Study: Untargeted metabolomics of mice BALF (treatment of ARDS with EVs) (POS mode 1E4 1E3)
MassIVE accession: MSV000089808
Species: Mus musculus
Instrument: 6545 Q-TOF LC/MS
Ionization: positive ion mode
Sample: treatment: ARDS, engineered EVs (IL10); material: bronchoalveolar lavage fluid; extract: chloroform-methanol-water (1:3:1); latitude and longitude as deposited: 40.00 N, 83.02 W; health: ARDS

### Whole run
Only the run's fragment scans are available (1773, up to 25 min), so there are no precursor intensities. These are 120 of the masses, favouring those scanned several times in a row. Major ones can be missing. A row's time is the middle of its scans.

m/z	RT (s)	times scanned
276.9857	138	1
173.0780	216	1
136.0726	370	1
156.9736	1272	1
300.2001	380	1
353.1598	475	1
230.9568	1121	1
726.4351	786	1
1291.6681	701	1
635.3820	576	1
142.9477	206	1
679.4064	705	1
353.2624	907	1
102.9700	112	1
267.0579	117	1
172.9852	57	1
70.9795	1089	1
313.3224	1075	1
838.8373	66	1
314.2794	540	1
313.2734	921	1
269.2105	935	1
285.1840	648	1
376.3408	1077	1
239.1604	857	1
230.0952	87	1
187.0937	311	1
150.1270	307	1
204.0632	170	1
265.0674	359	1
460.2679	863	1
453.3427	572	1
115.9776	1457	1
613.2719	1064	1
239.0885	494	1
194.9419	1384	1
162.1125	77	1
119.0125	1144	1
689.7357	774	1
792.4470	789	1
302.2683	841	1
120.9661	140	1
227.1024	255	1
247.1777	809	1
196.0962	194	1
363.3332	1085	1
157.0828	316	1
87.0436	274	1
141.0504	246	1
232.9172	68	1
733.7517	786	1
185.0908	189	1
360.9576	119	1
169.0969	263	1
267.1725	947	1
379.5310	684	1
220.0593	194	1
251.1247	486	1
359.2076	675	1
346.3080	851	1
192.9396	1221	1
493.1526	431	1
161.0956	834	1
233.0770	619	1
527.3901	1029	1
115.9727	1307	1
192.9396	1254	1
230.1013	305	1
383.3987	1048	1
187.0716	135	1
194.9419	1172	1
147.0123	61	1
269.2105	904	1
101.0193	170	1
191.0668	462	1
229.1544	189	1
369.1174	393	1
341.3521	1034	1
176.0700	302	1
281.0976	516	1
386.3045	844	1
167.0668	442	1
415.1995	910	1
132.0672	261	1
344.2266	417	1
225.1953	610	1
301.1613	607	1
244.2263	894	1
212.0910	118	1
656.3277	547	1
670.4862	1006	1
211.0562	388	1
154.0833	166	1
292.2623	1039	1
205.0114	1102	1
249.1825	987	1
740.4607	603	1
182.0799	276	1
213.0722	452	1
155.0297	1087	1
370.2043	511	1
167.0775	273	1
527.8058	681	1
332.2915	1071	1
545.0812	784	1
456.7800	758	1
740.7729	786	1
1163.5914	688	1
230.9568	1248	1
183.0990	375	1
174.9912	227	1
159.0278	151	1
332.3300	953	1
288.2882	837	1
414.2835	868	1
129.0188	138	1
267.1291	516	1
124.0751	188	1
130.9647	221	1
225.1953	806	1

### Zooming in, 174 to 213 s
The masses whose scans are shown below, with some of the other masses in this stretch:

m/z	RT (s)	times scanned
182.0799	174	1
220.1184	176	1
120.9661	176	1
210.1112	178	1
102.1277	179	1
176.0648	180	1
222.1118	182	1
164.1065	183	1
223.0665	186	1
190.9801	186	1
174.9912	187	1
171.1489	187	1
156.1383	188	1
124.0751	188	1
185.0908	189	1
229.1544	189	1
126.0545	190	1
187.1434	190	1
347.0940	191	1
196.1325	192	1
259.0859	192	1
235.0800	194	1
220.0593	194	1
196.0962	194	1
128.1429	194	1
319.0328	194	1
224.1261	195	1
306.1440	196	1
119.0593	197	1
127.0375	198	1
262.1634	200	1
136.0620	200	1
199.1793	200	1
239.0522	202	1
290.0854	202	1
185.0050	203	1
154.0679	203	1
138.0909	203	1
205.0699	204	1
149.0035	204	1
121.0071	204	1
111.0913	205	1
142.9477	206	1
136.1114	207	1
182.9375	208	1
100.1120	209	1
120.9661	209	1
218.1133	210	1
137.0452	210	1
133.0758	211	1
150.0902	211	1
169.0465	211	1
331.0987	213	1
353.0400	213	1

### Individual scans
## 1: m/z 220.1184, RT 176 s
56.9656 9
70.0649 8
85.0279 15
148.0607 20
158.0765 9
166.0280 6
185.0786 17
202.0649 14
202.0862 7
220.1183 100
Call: Ion formula probably C10H14N5O+. This spectrum alone may not be enough to confirm it.

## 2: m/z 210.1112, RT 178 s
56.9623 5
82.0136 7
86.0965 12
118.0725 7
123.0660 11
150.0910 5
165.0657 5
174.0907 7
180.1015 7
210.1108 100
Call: Precursor loses CH2O to 180.1015, 2 H2O to 174.0907, C2H4O2 to 150.0910. No confident formula. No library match.

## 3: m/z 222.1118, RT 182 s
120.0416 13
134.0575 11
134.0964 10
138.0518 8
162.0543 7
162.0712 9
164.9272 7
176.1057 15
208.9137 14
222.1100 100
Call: C12H16NO3+; most likely C12H15NO3 as [M+H]+. No structure assigned.

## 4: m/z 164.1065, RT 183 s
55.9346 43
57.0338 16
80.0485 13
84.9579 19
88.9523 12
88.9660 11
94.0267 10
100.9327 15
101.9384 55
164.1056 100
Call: C10H14NO+; most likely C10H13NO as [M+H]+. No structure assigned. Some main peaks are unassigned, so the spectrum may be mixed.

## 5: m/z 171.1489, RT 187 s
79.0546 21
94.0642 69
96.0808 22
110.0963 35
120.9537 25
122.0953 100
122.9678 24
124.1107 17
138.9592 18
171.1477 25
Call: C9H19N2O+; most likely C9H18N2O as [M+H]+. No structure assigned.
Chance of each structure for C9H18N2O [M+H]+:
- 0.06 6-methoxy-1,2,3,4,4a,5,6,7,8,8a-decahydroquinoxaline, COC1CCC2NCCNC2C1
- 0.04 COCCCN1C=CC(N)CC1 (in silico)
- 0.03 1,5-dimethyl-3,7-diazabicyclo[3.3.1]nonan-9-ol, CC12CNCC(C)(CNC1)C2O
- 0.87 something else
Peak formulas, by exact mass:
- 171.1477: C9H19N2O+ (precursor)
- 124.1107: C8H14N+
- 122.0953: C8H12N+
- 110.0963: C7H12N+
- 96.0808: C6H10N+
- 94.0642: C6H8N+
- 79.0546: C6H7+

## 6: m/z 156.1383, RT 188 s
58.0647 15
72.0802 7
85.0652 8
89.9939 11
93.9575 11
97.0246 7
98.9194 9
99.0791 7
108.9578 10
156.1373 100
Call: C9H18NO+; most likely C9H17NO as [M+H]+. No structure assigned.

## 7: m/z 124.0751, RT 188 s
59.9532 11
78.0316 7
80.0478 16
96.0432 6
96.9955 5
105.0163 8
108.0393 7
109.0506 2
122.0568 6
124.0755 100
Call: C7H10NO+; most likely C7H9NO as [M+H]+. No structure assigned.

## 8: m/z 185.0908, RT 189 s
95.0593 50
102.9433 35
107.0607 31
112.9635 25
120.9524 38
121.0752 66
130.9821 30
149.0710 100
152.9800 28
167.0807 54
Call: C8H13N2O3+; most likely C8H12N2O3 as [M+H]+. No structure assigned.
Peak formulas, by exact mass:
- 167.0807: C8H11N2O2+
- 149.0710: C8H9N2O+
- 121.0752: C7H9N2+
- 107.0607: C6H7N2+
- 95.0593: C5H7N2+

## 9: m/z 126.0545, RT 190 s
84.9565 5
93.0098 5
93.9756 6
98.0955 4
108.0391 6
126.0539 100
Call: Ion formula probably C6H8NO2+.

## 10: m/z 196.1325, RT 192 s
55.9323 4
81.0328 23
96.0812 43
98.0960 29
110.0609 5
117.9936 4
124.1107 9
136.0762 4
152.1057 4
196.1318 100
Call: Ion formula C11H18NO2+; adduct and structure open.
Peak formulas, by exact mass:
- 196.1318: C11H18NO2+ (precursor)
- 152.1057: C9H14NO+
- 136.0762: C8H10NO+
- 124.1107: C8H14N+
- 110.0609: C6H8NO+
- 98.0960: C6H12N+
- 96.0812: C6H10N+
- 81.0328: C5H5O+

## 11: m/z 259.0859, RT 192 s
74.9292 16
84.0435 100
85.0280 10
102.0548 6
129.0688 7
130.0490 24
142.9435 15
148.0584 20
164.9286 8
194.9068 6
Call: Ion formula probably C9H15N4O3S+.
Peak formulas, by exact mass:
- 130.0490: C5H8NO3+
- 102.0548: C4H8NO2+
- 85.0280: C4H5O2+
- 84.0435: C4H6NO+

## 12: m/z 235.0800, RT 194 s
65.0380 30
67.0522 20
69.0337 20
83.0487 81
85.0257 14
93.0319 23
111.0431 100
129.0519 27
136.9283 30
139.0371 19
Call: Ion formula C9H15O7+; adduct and structure open.
Peak formulas, by exact mass:
- 111.0431: C6H7O2+
- 83.0487: C5H7O+
- 69.0337: C4H5O+
- 65.0380: C5H5+

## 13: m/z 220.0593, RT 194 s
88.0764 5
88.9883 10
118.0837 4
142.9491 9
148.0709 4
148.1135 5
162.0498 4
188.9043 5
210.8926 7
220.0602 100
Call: No confident formula. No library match.

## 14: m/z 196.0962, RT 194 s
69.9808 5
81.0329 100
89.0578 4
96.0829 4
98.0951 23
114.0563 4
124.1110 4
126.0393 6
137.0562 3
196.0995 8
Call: C10H14NO3+; most likely C10H13NO3 as [M+H]+. No structure assigned.
Peak formulas, by exact mass:
- 124.1110: C8H14N+
- 98.0951: C6H12N+
- 81.0329: C5H5O+

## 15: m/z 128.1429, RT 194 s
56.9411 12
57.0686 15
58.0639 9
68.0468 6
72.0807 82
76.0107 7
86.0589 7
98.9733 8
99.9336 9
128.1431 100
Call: C8H18N+; most likely C8H17N as [M+H]+. No structure assigned.
Peak formulas, by exact mass:
- 128.1431: C8H18N+ (precursor)
- 72.0807: C4H10N+
- 58.0639: C3H8N+
- 57.0686: C4H9+

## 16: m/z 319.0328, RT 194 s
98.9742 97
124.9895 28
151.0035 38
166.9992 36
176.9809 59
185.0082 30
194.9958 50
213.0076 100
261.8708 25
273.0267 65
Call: Precursor loses CH2O2 to 273.0267. Tentative formulas, best first: C9H11N4O7S+ 0.32. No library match.

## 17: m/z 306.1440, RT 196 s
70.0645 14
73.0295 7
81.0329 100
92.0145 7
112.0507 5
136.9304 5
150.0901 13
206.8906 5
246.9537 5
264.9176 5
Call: C15H20N3O4+; most likely C15H19N3O4 as [M+H]+. No structure assigned.
Peak formulas, by exact mass:
- 150.0901: C9H12NO+
- 112.0507: C4H6N3O+
- 81.0329: C5H5O+
- 73.0295: C3H5O2+
- 70.0645: C4H8N+

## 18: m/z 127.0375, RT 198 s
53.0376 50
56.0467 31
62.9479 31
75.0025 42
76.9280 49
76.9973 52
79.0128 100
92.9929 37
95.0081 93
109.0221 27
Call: Ion formula probably C6H7O3+. This spectrum alone may not be enough to confirm it. Some main peaks are unassigned, so the spectrum may be mixed.

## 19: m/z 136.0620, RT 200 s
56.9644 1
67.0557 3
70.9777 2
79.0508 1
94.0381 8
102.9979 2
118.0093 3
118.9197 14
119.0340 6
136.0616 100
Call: Ion formula probably C5H6N5+.

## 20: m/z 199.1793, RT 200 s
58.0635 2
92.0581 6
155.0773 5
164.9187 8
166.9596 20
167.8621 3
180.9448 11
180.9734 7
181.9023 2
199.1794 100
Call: Ion formula C11H23N2O+; adduct and structure open. This scan alone may not settle the call.

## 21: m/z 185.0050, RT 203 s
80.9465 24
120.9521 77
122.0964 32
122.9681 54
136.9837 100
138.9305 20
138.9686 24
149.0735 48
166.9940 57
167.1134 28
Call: Likely inorganic or metal-containing ion. This scan alone may not settle the call.

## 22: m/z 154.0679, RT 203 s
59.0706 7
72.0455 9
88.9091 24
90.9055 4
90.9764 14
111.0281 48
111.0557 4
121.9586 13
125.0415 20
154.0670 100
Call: No confident formula. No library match.

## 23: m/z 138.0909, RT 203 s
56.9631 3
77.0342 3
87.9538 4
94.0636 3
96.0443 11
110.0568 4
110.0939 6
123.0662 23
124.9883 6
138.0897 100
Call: C8H12NO+; most likely C8H11NO as [M+H]+. No structure assigned.

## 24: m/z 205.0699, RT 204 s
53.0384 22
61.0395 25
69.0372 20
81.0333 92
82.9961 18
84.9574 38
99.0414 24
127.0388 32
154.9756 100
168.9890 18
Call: C8H13O6+; most likely C8H12O6 as [M+H]+. No structure assigned. Some main peaks are unassigned, so the spectrum may be mixed.

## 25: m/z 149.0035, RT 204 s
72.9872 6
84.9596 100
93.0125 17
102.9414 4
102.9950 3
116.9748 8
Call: Likely inorganic or metal-containing ion.

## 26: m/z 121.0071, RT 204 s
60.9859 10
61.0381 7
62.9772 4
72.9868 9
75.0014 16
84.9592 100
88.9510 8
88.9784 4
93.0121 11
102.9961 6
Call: Likely inorganic or metal-containing ion.

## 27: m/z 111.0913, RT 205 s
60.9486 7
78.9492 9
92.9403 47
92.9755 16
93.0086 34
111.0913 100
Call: Ion formula probably C6H11N2+.

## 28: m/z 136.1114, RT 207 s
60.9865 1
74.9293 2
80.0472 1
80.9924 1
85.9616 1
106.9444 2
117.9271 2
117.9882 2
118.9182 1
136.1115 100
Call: Ion formula probably C9H14N+.

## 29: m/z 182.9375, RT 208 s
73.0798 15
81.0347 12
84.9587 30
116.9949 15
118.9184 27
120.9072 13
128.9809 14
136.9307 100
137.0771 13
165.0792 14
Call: Likely inorganic or metal-containing ion. This scan alone may not settle the call.

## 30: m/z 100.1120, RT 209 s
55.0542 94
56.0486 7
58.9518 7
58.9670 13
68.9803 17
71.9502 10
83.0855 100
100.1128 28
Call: Ion formula C6H14N+; adduct and structure open. Likely class: Organonitrogen compounds. This scan alone may not settle the call.
Peak formulas, by exact mass:
- 100.1128: C6H14N+ (precursor)
- 83.0855: C6H11+
- 56.0486: C3H6N+
- 55.0542: C4H7+

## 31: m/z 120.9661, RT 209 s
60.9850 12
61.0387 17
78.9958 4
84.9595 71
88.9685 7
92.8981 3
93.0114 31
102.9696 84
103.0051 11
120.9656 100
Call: Likely inorganic or metal-containing ion.

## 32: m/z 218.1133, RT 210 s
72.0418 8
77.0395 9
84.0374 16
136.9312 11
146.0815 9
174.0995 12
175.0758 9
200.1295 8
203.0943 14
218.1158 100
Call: No confident formula. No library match.

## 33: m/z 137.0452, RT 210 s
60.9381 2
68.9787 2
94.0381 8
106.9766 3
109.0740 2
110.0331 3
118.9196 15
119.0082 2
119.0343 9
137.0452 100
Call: Ion formula probably C5H5N4O+. This spectrum alone may not be enough to confirm it.

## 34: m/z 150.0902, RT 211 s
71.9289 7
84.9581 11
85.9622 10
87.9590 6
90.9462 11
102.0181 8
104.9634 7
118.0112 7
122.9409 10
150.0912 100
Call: No confident formula. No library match.

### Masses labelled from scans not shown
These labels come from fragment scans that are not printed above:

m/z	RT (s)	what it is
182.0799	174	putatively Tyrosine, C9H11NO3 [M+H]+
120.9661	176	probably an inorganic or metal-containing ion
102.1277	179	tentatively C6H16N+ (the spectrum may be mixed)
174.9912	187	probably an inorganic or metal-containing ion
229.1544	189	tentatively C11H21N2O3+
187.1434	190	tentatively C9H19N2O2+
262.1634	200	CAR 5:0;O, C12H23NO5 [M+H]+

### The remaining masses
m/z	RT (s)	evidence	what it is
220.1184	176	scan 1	tentatively C10H14N5O+
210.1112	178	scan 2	unknown
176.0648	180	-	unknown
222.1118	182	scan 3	probably C12H15NO3 [M+H]+
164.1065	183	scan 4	probably C10H13NO [M+H]+ (the spectrum may be mixed)
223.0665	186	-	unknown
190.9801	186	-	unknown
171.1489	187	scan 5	probably C9H18N2O [M+H]+
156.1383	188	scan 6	probably C9H17NO [M+H]+
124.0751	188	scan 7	probably C7H9NO [M+H]+
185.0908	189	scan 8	probably C8H12N2O3 [M+H]+
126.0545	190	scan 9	tentatively C6H8NO2+
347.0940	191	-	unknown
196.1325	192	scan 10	C11H18NO2+
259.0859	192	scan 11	tentatively C9H15N4O3S+
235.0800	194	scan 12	C9H15O7+
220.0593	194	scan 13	unknown
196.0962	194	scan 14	probably C10H13NO3 [M+H]+
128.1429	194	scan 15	probably C8H17N [M+H]+
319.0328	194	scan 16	unknown
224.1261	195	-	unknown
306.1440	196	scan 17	probably C15H19N3O4 [M+H]+
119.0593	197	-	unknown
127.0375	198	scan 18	tentatively C6H7O3+ (the spectrum may be mixed)
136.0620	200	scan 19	tentatively C5H6N5+
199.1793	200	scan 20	probably C11H23N2O+
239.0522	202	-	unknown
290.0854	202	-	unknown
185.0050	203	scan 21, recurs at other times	probably an inorganic or metal-containing ion (perhaps background, or a peak's tail)
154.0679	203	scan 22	unknown
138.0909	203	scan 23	probably C8H11NO [M+H]+
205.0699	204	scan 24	probably C8H12O6 [M+H]+ (the spectrum may be mixed)
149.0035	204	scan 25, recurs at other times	probably an inorganic or metal-containing ion (perhaps background, or a peak's tail)
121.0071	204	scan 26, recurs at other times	probably an inorganic or metal-containing ion (perhaps background, or a peak's tail)
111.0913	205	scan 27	tentatively C6H11N2+
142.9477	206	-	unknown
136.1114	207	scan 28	tentatively C9H14N+
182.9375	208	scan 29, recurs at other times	probably an inorganic or metal-containing ion (perhaps background, or a peak's tail)
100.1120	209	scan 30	probably C6H14N+
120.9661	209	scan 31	probably an inorganic or metal-containing ion
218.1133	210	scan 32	unknown
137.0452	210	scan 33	tentatively C5H5N4O+
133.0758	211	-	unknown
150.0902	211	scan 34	unknown
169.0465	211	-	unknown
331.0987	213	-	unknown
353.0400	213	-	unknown